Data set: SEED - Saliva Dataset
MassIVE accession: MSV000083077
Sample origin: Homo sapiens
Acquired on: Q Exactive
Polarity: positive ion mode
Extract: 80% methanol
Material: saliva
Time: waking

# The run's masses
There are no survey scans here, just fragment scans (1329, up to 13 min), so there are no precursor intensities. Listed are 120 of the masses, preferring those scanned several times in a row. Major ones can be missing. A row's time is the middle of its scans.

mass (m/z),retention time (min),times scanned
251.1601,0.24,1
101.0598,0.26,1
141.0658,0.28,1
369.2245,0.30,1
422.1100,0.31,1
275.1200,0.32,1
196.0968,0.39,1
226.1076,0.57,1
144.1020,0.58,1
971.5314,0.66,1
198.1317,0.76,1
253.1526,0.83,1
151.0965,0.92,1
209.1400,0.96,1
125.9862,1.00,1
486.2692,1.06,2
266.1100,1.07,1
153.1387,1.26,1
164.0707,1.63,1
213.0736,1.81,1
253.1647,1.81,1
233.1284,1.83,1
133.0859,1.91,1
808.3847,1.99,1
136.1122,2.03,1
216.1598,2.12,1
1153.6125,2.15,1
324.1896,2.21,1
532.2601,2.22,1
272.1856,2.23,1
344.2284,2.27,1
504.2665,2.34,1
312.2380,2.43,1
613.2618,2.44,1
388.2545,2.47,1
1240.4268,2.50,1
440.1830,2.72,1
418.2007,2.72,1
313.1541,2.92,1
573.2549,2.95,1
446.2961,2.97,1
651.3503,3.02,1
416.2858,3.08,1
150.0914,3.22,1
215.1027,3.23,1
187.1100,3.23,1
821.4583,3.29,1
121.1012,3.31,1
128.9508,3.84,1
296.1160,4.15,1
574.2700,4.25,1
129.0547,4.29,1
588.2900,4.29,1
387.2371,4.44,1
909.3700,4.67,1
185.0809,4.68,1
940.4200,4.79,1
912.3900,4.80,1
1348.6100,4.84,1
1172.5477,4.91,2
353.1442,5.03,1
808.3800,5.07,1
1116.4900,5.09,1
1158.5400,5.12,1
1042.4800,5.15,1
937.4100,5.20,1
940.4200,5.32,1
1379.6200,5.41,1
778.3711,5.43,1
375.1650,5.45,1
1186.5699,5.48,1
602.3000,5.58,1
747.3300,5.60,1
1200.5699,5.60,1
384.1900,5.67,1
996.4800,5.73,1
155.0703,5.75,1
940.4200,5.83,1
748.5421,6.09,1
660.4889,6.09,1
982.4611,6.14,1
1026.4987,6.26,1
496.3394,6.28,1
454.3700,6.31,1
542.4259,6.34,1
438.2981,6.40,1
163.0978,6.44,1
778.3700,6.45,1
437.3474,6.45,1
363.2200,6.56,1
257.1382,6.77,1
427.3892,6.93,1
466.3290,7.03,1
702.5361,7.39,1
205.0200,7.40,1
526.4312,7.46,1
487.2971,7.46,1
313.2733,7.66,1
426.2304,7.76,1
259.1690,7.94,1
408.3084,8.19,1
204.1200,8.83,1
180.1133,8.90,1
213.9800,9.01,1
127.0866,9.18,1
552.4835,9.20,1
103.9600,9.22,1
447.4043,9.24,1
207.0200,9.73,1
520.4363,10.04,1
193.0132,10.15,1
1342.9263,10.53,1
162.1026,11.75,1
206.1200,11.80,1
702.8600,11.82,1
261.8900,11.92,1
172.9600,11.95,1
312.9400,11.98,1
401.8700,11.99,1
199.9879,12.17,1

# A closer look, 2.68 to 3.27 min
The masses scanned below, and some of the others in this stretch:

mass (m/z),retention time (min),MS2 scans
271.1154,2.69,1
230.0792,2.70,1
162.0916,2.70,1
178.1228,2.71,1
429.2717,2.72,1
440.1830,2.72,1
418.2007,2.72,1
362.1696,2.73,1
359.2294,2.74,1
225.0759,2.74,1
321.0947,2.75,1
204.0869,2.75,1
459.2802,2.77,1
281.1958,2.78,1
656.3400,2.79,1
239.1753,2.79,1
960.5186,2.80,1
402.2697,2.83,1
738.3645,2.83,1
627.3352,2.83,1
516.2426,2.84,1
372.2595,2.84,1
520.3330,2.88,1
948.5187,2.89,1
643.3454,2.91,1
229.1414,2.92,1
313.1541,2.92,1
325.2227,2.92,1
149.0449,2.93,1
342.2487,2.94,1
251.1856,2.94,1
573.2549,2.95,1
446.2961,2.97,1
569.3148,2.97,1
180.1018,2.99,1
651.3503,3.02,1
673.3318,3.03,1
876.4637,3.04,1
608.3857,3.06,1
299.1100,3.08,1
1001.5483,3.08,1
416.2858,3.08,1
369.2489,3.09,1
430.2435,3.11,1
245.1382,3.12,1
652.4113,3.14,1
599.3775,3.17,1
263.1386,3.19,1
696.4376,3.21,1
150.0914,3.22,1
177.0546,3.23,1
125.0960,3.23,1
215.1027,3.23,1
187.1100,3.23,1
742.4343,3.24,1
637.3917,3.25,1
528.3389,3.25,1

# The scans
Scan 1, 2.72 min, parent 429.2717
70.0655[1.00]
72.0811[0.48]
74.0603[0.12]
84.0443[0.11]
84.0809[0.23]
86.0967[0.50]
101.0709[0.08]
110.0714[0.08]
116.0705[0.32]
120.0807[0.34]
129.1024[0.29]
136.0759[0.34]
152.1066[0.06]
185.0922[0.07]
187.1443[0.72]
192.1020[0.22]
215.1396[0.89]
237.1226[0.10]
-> Ion formula C20H37N4O6+; adduct and structure open. Confidence 1.00.
Assigned peaks: m/z 70.0655 C4H8N+; m/z 72.0811 C4H10N+; m/z 74.0603 C3H8NO+; m/z 84.0443 C4H6NO+; m/z 84.0809 C5H10N+; m/z 86.0967 C5H12N+; m/z 101.0709 C4H9N2O+; m/z 110.0714 C5H8N3+; m/z 116.0705 C5H10NO2+; m/z 120.0807 C8H10N+; m/z 129.1024 C6H13N2O+; m/z 136.0759 C8H10NO+; m/z 152.1066 C9H14NO+; m/z 185.0922 C8H13N2O3+; m/z 187.1443 C9H19N2O2+; m/z 192.1020 C11H14NO2+; m/z 215.1396 C10H19N2O3+; m/z 237.1226 C12H17N2O3+

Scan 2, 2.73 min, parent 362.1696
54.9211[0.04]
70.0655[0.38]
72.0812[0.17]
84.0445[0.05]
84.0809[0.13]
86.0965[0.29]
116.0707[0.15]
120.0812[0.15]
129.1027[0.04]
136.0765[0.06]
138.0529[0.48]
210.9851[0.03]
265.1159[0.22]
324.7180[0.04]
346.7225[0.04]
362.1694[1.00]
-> Fragments with one fitting formula: 129.1027 C6H13N2O+, 120.0812 C8H10N+, 116.0707 C5H10NO2+, 86.0965 C5H12N+, 84.0809 C5H10N+, 84.0445 C4H6NO+, 72.0812 C4H10N+, 70.0655 C4H8N+. Possible markers: 120.0812 (phenylalanine immonium), 86.0965 (leucine or isoleucine immonium), 84.0809 (lysine or pipecolate immonium).

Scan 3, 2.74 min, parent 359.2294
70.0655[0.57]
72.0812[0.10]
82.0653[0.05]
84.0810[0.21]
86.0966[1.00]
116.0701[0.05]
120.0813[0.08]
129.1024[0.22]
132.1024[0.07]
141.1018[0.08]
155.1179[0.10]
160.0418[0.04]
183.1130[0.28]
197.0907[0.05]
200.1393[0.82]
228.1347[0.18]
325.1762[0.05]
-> Ion C16H31N4O5+, likely [M+H]+ of C16H30N4O5; structure open. Confidence 0.93.
Assigned peaks: m/z 70.0655 C4H8N+; m/z 72.0812 C4H10N+; m/z 82.0653 C5H8N+; m/z 84.0810 C5H10N+; m/z 86.0966 C5H12N+; m/z 116.0701 C5H10NO2+; m/z 120.0813 C8H10N+; m/z 129.1024 C6H13N2O+; m/z 132.1024 C6H14NO2+; m/z 141.1018 C7H13N2O+; m/z 155.1179 C8H15N2O+; m/z 183.1130 C9H15N2O2+; m/z 200.1393 C9H18N3O2+; m/z 228.1347 C10H18N3O3+

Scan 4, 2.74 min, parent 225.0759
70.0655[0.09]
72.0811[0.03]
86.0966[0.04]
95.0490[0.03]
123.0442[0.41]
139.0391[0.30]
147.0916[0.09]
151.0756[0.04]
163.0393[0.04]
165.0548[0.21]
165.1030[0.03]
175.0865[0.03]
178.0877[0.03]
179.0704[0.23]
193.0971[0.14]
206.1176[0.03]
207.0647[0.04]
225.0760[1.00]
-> Precursor loses H2O to 207.0647, CH2O2 to 179.0704, C2H4O2 to 165.0548. Fragments with one fitting formula: 151.0756 C9H11O2+, 147.0916 C9H11N2+, 139.0391 C7H7O3+, 123.0442 C7H7O2+, 95.0490 C6H7O+, 72.0811 C4H10N+, 70.0655 C4H8N+. Possible markers: 70.0655 (proline immonium).

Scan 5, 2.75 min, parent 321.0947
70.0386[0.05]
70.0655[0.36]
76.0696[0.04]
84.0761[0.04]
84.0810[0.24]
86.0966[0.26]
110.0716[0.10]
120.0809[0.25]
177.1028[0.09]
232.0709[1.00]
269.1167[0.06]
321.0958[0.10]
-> Fragments with one fitting formula: 120.0809 C8H10N+, 110.0716 C5H8N3+, 86.0966 C5H12N+, 84.0810 C5H10N+, 70.0655 C4H8N+. Possible markers: 120.0809 (phenylalanine immonium), 86.0966 (leucine or isoleucine immonium), 84.0810 (lysine or pipecolate immonium). Tentative formulas, best first: C12H13N6O5+, score 0.15.

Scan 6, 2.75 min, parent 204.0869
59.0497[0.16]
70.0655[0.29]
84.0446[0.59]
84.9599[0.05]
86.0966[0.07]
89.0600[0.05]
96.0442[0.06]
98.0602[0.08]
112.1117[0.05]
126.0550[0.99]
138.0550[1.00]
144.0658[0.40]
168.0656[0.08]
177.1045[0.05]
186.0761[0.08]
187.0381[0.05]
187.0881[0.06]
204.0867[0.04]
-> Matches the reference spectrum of N-acetylglucosamine. Formula C8H15NO6, ion [M+H-H2O]+, structure CC(=O)NC1C(O)OC(CO)C(O)C1O. Compound class: Organooxygen compounds.
Assigned peaks: m/z 84.0446 C4H6NO+; m/z 96.0442 C5H6NO+; m/z 98.0602 C5H8NO+; m/z 126.0550 C6H8NO2+ (C2H6O3 lost); m/z 138.0550 C7H8NO2+; m/z 144.0658 C6H10NO3+ (C2H4O2 lost); m/z 168.0656 C8H10NO3+ (2 H2O lost); m/z 186.0761 C8H12NO4+ (H2O lost); m/z 204.0867 C8H14NO5+ (precursor)

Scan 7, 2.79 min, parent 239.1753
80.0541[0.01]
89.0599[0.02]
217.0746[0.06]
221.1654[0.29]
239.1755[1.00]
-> Ion formula C13H23N2O2+; adduct and structure open. Confidence 0.97.
Assigned peaks: m/z 221.1654 C13H21N2O+ (H2O lost); m/z 239.1755 C13H23N2O2+ (precursor)

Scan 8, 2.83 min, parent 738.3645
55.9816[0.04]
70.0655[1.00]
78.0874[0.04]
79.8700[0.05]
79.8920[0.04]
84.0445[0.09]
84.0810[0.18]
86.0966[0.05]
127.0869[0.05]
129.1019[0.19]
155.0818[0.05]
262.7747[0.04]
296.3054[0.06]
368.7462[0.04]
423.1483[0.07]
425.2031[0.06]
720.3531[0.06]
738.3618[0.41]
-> Ion C31H53N7NaO12+, likely [M+Na]+ of C31H53N7O12; structure open. Confidence 0.89. Class: Polypeptides. Another ion of the same compound would help confirm this.
Assigned peaks: m/z 70.0655 C4H8N+; m/z 84.0445 C4H6NO+; m/z 84.0810 C5H10N+; m/z 86.0966 C5H12N+; m/z 127.0869 C6H11N2O+; m/z 129.1019 C6H13N2O+; m/z 155.0818 C7H11N2O2+; m/z 296.3054 C18H38N3+; m/z 720.3531 C31H51N7NaO11+ (H2O lost); m/z 738.3618 C31H53N7NaO12+ (precursor)

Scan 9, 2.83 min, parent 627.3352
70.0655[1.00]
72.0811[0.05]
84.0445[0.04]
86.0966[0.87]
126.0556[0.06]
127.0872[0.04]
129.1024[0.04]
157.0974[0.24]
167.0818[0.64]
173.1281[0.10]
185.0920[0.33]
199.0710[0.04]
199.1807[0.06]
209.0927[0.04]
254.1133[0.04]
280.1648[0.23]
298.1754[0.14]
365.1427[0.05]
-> Ion formula C28H47N6O10+; adduct and structure open. Confidence 0.97. Class: Carboxylic acids and derivatives.
Assigned peaks: m/z 70.0655 C4H8N+; m/z 72.0811 C4H10N+; m/z 86.0966 C5H12N+; m/z 126.0556 C6H8NO2+; m/z 127.0872 C6H11N2O+; m/z 157.0974 C7H13N2O2+; m/z 167.0818 C8H11N2O2+; m/z 173.1281 C8H17N2O2+; m/z 185.0920 C8H13N2O3+; m/z 199.0710 C8H11N2O4+; m/z 199.1807 C11H23N2O+; m/z 254.1133 C11H16N3O4+; m/z 365.1427 C11H21N6O8+

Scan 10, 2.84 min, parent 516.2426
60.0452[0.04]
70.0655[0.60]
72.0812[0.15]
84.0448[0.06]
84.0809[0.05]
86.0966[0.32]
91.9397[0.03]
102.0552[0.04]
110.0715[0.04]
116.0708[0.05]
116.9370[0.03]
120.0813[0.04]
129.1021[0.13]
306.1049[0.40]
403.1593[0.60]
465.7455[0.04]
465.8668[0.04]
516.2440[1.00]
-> Ion C23H35N5NaO7+, likely [M+Na]+ of C23H35N5O7; structure open. Confidence 0.90. Class: Polypeptides. A better scan would help confirm this.
Assigned peaks: m/z 60.0452 C2H6NO+; m/z 70.0655 C4H8N+; m/z 72.0812 C4H10N+; m/z 84.0448 C4H6NO+; m/z 84.0809 C5H10N+; m/z 86.0966 C5H12N+; m/z 102.0552 C4H8NO2+; m/z 110.0715 C5H8N3+; m/z 116.0708 C5H10NO2+; m/z 120.0813 C8H10N+; m/z 129.1021 C6H13N2O+; m/z 306.1049 C9H16N5O7+; m/z 403.1593 C17H24N4NaO6+; m/z 516.2440 C23H35N5NaO7+ (precursor)

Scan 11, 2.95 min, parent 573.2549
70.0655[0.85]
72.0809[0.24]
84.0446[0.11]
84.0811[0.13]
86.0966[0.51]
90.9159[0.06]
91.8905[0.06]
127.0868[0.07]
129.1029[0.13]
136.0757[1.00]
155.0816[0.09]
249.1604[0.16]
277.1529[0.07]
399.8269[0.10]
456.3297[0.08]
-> Ion C28H37N4O9+, likely [M+H]+ of C28H36N4O9; structure open. Confidence 0.93. Class: Polypeptides.
Assigned peaks: m/z 70.0655 C4H8N+; m/z 72.0809 C4H10N+; m/z 84.0446 C4H6NO+; m/z 84.0811 C5H10N+; m/z 86.0966 C5H12N+; m/z 127.0868 C6H11N2O+; m/z 129.1029 C6H13N2O+; m/z 136.0757 C8H10NO+; m/z 155.0816 C7H11N2O2+; m/z 249.1604 C14H21N2O2+

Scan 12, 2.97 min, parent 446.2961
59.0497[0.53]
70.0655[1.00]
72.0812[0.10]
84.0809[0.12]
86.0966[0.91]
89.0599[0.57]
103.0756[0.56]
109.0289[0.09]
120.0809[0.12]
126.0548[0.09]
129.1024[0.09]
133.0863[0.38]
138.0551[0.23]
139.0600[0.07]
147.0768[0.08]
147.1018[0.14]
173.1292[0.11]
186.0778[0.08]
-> Ion formula C19H44NO10+; adduct and structure open. Confidence 0.99. Class: Organooxygen compounds.
Assigned peaks: m/z 59.0497 C3H7O+; m/z 89.0599 C4H9O2+; m/z 103.0756 C5H11O2+; m/z 109.0289 C6H5O2+; m/z 133.0863 C6H13O3+; m/z 147.1018 C7H15O3+

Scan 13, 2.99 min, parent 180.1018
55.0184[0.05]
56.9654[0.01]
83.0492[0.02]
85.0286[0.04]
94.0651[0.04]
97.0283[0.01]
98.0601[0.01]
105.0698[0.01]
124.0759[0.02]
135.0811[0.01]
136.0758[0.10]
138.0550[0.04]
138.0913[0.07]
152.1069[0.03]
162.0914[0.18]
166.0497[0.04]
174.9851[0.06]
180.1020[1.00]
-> Ion formula C10H14NO2+; adduct and structure open. Confidence 1.00.
Assigned peaks: m/z 55.0184 C3H3O+; m/z 83.0492 C5H7O+ (C5H7NO lost); m/z 85.0286 C4H5O2+ (C6H9N lost); m/z 94.0651 C6H8N+ (C4H6O2 lost); m/z 97.0283 C5H5O2+ (C5H9N lost); m/z 98.0601 C5H8NO+ (C5H6O lost); m/z 105.0698 C8H9+ (C2H5NO2 lost); m/z 124.0759 C7H10NO+ (C3H4O lost); m/z 135.0811 C9H11O+ (CH3NO lost); m/z 136.0758 C8H10NO+ (C2H4O lost); m/z 138.0550 C7H8NO2+ (C3H6 lost); m/z 138.0913 C8H12NO+ (C2H2O lost); m/z 152.1069 C9H14NO+ (CO lost); m/z 162.0914 C10H12NO+ (H2O lost); m/z 180.1020 C10H14NO2+ (precursor)
Chance of each structure for C10H13NO2 [M+H]+: 0.18 Maltoxazine, O=C1CCC2=C1N1CCCC1OC2; 0.06 CC(O)=C1CC(=O)C2=C1CCCN2; 0.76 something else

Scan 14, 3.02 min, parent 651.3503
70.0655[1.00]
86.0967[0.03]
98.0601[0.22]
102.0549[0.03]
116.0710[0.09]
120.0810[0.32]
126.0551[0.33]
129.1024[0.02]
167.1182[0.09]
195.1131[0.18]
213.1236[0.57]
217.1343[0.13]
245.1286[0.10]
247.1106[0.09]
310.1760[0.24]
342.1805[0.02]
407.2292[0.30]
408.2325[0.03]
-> Ion C34H47N6O7+, likely [M+H]+ of C34H46N6O7; structure open. Confidence 0.99.
Assigned peaks: m/z 70.0655 C4H8N+; m/z 98.0601 C5H8NO+; m/z 116.0710 C5H10NO2+; m/z 120.0810 C8H10N+; m/z 126.0551 C6H8NO2+; m/z 167.1182 C9H15N2O+; m/z 195.1131 C10H15N2O2+; m/z 213.1236 C10H17N2O3+; m/z 217.1343 C13H17N2O+; m/z 245.1286 C14H17N2O2+; m/z 310.1760 C15H24N3O4+; m/z 407.2292 C20H31N4O5+
Chance of each structure for C34H46N6O7 [M+H]+: 0.15 NC(Cc1ccccc1)C(=O)N1CCCC1C(=O)N1CCCC1C(=O)N1CCCC1C(=O)N1CCCC1C(=O)N1CCCC1C(=O)O (in silico); 0.85 something else

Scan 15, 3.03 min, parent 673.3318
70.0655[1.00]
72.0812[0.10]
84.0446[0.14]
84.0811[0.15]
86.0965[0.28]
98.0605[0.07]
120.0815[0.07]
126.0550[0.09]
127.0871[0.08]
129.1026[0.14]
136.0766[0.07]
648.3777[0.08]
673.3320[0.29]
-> Elutes with scan 14, and the two masses fit one molecule, C34H46N6O7, as [M+H]+ there and [M+Na]+ here. The ion is then C34H46N6NaO7+.
Assigned peaks: m/z 70.0655 C4H8N+; m/z 72.0812 C4H10N+; m/z 84.0446 C4H6NO+; m/z 84.0811 C5H10N+; m/z 86.0965 C5H12N+; m/z 98.0605 C5H8NO+; m/z 120.0815 C8H10N+; m/z 126.0550 C6H8NO2+; m/z 127.0871 C6H11N2O+; m/z 129.1026 C6H13N2O+; m/z 136.0766 C8H10NO+; m/z 673.3320 C34H46N6NaO7+ (precursor)

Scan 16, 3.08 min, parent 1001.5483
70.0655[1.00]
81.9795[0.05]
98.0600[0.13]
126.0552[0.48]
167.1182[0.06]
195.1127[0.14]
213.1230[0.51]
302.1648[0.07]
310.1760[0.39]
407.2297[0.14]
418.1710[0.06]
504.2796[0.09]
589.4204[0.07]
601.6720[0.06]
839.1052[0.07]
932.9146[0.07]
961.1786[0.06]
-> Fragments with one fitting formula: 167.1182 C9H15N2O+, 126.0552 C6H8NO2+, 98.0600 C5H8NO+, 70.0655 C4H8N+. Possible markers: 70.0655 (proline immonium).

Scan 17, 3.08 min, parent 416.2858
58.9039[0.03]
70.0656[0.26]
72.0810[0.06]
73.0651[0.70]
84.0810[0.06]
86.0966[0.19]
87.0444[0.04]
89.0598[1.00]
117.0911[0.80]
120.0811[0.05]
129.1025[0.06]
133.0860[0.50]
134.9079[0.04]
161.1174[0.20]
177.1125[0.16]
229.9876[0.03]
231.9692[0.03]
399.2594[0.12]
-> Ion formula C18H42NO9+; adduct and structure open. Confidence 1.00. Class: Organooxygen compounds.
Assigned peaks: m/z 73.0651 C4H9O+; m/z 89.0598 C4H9O2+; m/z 117.0911 C6H13O2+; m/z 133.0860 C6H13O3+; m/z 161.1174 C8H17O3+; m/z 177.1125 C8H17O4+; m/z 399.2594 C18H39O9+ (NH3 lost)

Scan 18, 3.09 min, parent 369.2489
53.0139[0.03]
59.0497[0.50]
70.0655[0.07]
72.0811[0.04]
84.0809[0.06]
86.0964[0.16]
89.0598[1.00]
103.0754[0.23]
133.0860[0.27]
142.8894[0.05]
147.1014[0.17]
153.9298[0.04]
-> Fragments with one fitting formula: 147.1014 C7H15O3+, 133.0860 C6H13O3+, 103.0754 C5H11O2+, 89.0598 C4H9O2+, 86.0964 C5H12N+, 84.0809 C5H10N+, 70.0655 C4H8N+, 59.0497 C3H7O+. Possible markers: 133.0860 (polyethylene glycol unit), 89.0598 (polyethylene glycol unit), 86.0964 (leucine or isoleucine immonium). Tentative formulas, best first: C18H33N4O4+, score 0.50.

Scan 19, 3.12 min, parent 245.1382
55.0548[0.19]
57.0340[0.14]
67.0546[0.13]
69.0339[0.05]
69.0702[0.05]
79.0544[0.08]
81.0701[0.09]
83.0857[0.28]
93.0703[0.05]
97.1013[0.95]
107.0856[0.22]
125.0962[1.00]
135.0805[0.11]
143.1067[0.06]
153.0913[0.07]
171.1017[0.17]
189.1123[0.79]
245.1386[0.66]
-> Ion formula C12H21O5+; adduct and structure open. Confidence 1.00.
Assigned peaks: m/z 55.0548 C4H7+; m/z 57.0340 C3H5O+; m/z 67.0546 C5H7+; m/z 69.0339 C4H5O+; m/z 69.0702 C5H9+; m/z 79.0544 C6H7+; m/z 81.0701 C6H9+; m/z 83.0857 C6H11+; m/z 93.0703 C7H9+; m/z 97.1013 C7H13+; m/z 107.0856 C8H11+; m/z 125.0962 C8H13O+; m/z 135.0805 C9H11O+; m/z 143.1067 C8H15O2+; m/z 153.0913 C9H13O2+ (C3H8O3 lost); m/z 171.1017 C9H15O3+ (C3H6O2 lost); m/z 189.1123 C9H17O4+ (C3H4O lost); m/z 245.1386 C12H21O5+ (precursor)

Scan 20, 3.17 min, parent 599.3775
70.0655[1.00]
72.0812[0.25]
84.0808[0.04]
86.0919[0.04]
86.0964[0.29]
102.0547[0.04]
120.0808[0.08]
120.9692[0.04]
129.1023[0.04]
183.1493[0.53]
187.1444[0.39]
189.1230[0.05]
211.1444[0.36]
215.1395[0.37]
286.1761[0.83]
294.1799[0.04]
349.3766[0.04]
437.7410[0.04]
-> Ion C28H51N6O8+, likely [M+H]+ of C28H50N6O8; structure open. Confidence 0.97.
Assigned peaks: m/z 70.0655 C4H8N+; m/z 72.0812 C4H10N+; m/z 84.0808 C5H10N+; m/z 86.0964 C5H12N+; m/z 102.0547 C4H8NO2+; m/z 120.0808 C8H10N+; m/z 129.1023 C6H13N2O+; m/z 183.1493 C10H19N2O+; m/z 187.1444 C9H19N2O2+; m/z 189.1230 C8H17N2O3+; m/z 211.1444 C11H19N2O2+; m/z 215.1395 C10H19N2O3+; m/z 286.1761 C13H24N3O4+

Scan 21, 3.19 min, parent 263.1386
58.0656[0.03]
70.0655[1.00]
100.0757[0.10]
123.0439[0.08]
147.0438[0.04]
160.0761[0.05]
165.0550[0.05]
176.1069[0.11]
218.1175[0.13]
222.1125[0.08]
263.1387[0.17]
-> Ion C14H19N2O3+, likely [M+H]+ of C14H18N2O3; structure open. A better scan would help confirm this. Confidence 0.87.
Assigned peaks: m/z 70.0655 C4H8N+; m/z 100.0757 C5H10NO+; m/z 123.0439 C7H7O2+; m/z 147.0438 C9H7O2+; m/z 160.0761 C10H10NO+; m/z 165.0550 C9H9O3+ (C5H10N2 lost); m/z 176.1069 C11H14NO+ (C3H5NO2 lost); m/z 218.1175 C13H16NO2+ (CH3NO lost); m/z 222.1125 C12H16NO3+ (C2H3N lost); m/z 263.1387 C14H19N2O3+ (precursor)
Chance of each structure for C14H18N2O3 [M+H]+: 0.26 Prolylyphenylalanine, O=C(O)C(Cc1ccccc1)NC(=O)C1CCCN1; 0.74 something else

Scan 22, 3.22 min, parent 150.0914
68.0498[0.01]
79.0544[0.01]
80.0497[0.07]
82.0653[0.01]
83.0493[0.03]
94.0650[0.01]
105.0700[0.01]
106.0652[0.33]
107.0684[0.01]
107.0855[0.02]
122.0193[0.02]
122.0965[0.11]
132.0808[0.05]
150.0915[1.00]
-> Ion formula C9H12NO+; adduct and structure open. Confidence 1.00.
Assigned peaks: m/z 80.0497 C5H6N+ (C4H6O lost); m/z 83.0493 C5H7O+ (C4H5N lost); m/z 106.0652 C7H8N+ (C2H4O lost); m/z 107.0855 C8H11+ (HNCO lost); m/z 122.0965 C8H12N+ (CO lost); m/z 132.0808 C9H10N+ (H2O lost); m/z 150.0915 C9H12NO+ (precursor)

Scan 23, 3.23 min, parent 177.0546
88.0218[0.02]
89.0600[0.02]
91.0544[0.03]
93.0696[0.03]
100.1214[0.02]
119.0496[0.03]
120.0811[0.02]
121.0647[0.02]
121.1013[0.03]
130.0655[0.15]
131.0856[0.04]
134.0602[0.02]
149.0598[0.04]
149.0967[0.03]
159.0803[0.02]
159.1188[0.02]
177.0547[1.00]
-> Precursor loses CO to 149.0598, C3H2O3 to 91.0544. Fragments with one fitting formula: 121.0647 C8H9O+, 91.0544 C7H7+. Possible markers: 91.0544 (benzyl or tropylium).

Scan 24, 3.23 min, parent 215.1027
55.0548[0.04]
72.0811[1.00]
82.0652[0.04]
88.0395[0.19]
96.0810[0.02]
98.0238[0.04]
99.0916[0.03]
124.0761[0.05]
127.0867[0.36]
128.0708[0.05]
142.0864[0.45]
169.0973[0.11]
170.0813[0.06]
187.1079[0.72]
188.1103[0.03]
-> Ion C9H15N2O4+, likely [M+H]+ of C9H14N2O4; structure open. Confidence 0.77.
Assigned peaks: m/z 55.0548 C4H7+; m/z 72.0811 C4H10N+; m/z 82.0652 C5H8N+; m/z 88.0395 C3H6NO2+; m/z 98.0238 C4H4NO2+; m/z 124.0761 C7H10NO+ (C2H5NO3 lost); m/z 127.0867 C6H11N2O+ (C3H4O3 lost); m/z 128.0708 C6H10NO2+ (C3H5NO2 lost); m/z 142.0864 C7H12NO2+ (C2H3NO2 lost); m/z 169.0973 C8H13N2O2+ (CH2O2 lost); m/z 170.0813 C8H12NO3+ (CH3NO lost); m/z 187.1079 C8H15N2O3+ (CO lost)
Chance of each structure: 0.06 Cairomycin A, CC(C)C1NC(=O)C(CC(=O)O)NC1=O as [M+H]+; 0.06 Aspartyl-Valine, CC(C)C(NC(=O)C(N)CC(=O)O)C(=O)O as [M+H-H2O]+; 0.88 something else

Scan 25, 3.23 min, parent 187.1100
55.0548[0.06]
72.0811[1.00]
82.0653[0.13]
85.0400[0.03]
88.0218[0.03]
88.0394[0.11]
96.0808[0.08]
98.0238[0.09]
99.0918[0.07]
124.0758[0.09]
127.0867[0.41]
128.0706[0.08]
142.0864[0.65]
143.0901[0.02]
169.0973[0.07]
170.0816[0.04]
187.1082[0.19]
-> Ion C8H15N2O3+, likely [M+H]+ of C8H14N2O3; structure open. Confidence 0.86. Class: Carboxylic acids and derivatives.
Assigned peaks: m/z 55.0548 C4H7+; m/z 72.0811 C4H10N+; m/z 82.0653 C5H8N+; m/z 88.0394 C3H6NO2+ (C5H9NO lost); m/z 96.0808 C6H10N+ (C2H5NO3 lost); m/z 98.0238 C4H4NO2+ (C4H11NO lost); m/z 99.0918 C5H11N2+ (C3H4O3 lost); m/z 124.0758 C7H10NO+ (CH5NO2 lost); m/z 127.0867 C6H11N2O+ (C2H4O2 lost); m/z 128.0706 C6H10NO2+ (C2H5NO lost); m/z 142.0864 C7H12NO2+ (CH3NO lost); m/z 169.0973 C8H13N2O2+ (H2O lost); m/z 170.0816 C8H12NO3+ (NH3 lost); m/z 187.1082 C8H15N2O3+ (precursor)

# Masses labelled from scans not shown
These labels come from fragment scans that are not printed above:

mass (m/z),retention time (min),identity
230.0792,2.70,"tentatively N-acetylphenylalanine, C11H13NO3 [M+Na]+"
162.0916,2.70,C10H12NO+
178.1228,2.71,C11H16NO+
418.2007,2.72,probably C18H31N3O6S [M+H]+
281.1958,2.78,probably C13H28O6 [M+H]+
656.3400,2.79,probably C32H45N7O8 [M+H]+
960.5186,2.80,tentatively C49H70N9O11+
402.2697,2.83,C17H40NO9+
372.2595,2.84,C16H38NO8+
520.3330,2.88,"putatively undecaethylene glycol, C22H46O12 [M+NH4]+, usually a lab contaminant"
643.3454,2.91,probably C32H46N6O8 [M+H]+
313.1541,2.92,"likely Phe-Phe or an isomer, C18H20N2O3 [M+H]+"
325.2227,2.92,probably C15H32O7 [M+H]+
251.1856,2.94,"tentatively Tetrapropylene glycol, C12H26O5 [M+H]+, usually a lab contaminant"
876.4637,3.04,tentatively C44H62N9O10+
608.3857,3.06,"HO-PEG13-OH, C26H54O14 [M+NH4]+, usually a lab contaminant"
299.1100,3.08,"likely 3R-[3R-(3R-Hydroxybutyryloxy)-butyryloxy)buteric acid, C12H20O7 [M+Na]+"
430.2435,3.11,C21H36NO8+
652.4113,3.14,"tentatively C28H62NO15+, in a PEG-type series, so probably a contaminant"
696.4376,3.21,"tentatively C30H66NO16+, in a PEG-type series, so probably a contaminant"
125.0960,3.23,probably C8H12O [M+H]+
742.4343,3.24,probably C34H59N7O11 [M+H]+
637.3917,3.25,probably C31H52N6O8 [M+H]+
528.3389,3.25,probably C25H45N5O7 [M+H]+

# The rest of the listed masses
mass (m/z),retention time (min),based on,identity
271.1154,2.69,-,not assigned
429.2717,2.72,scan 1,C20H37N4O6+
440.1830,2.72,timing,probably [M+Na]+ of the molecule that gives 418.2007 (C18H31N3O6S)
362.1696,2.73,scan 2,not assigned
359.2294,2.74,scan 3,probably C16H30N4O5 [M+H]+
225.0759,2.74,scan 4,not assigned
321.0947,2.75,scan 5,not assigned
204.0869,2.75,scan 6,"putatively N-acetylglucosamine, C8H15NO6 [M+H-H2O]+"
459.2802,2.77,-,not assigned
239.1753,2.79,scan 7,C13H23N2O2+
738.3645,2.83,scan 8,probably C31H53N7O12 [M+Na]+
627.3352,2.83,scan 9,C28H47N6O10+
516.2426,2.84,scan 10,probably C23H35N5O7 [M+Na]+
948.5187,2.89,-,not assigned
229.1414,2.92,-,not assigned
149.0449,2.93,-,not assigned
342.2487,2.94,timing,probably [M+NH4]+ of the molecule that gives 325.2227 (C15H32O7)
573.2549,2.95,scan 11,probably C28H36N4O9 [M+H]+
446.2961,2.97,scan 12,C19H44NO10+
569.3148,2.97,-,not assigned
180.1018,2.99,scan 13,C10H14NO2+
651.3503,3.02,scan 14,probably C34H46N6O7 [M+H]+
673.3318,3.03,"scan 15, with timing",probably [M+Na]+ of the molecule that gives 651.3503 (C34H46N6O7)
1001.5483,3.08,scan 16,not assigned
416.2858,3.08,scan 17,C18H42NO9+
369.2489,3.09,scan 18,not assigned
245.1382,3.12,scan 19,C12H21O5+
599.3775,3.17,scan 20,probably C28H50N6O8 [M+H]+
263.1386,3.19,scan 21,probably C14H18N2O3 [M+H]+
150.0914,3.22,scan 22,C9H12NO+
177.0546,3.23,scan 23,not assigned
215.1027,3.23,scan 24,probably C9H14N2O4 [M+H]+
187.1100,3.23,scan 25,probably C8H14N2O3 [M+H]+

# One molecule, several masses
- At 2.72 min, 2 masses probably come from one molecule, C18H31N3O6S: 418.2007 [M+H]+ and 440.1830 [M+Na]+.
- At 2.92 min, 2 masses probably come from one molecule, C15H32O7: 325.2227 [M+H]+ and 342.2487 [M+NH4]+.
- At 3.02 min, 2 masses probably come from one molecule, C34H46N6O7: 651.3503 [M+H]+ and 673.3318 [M+Na]+.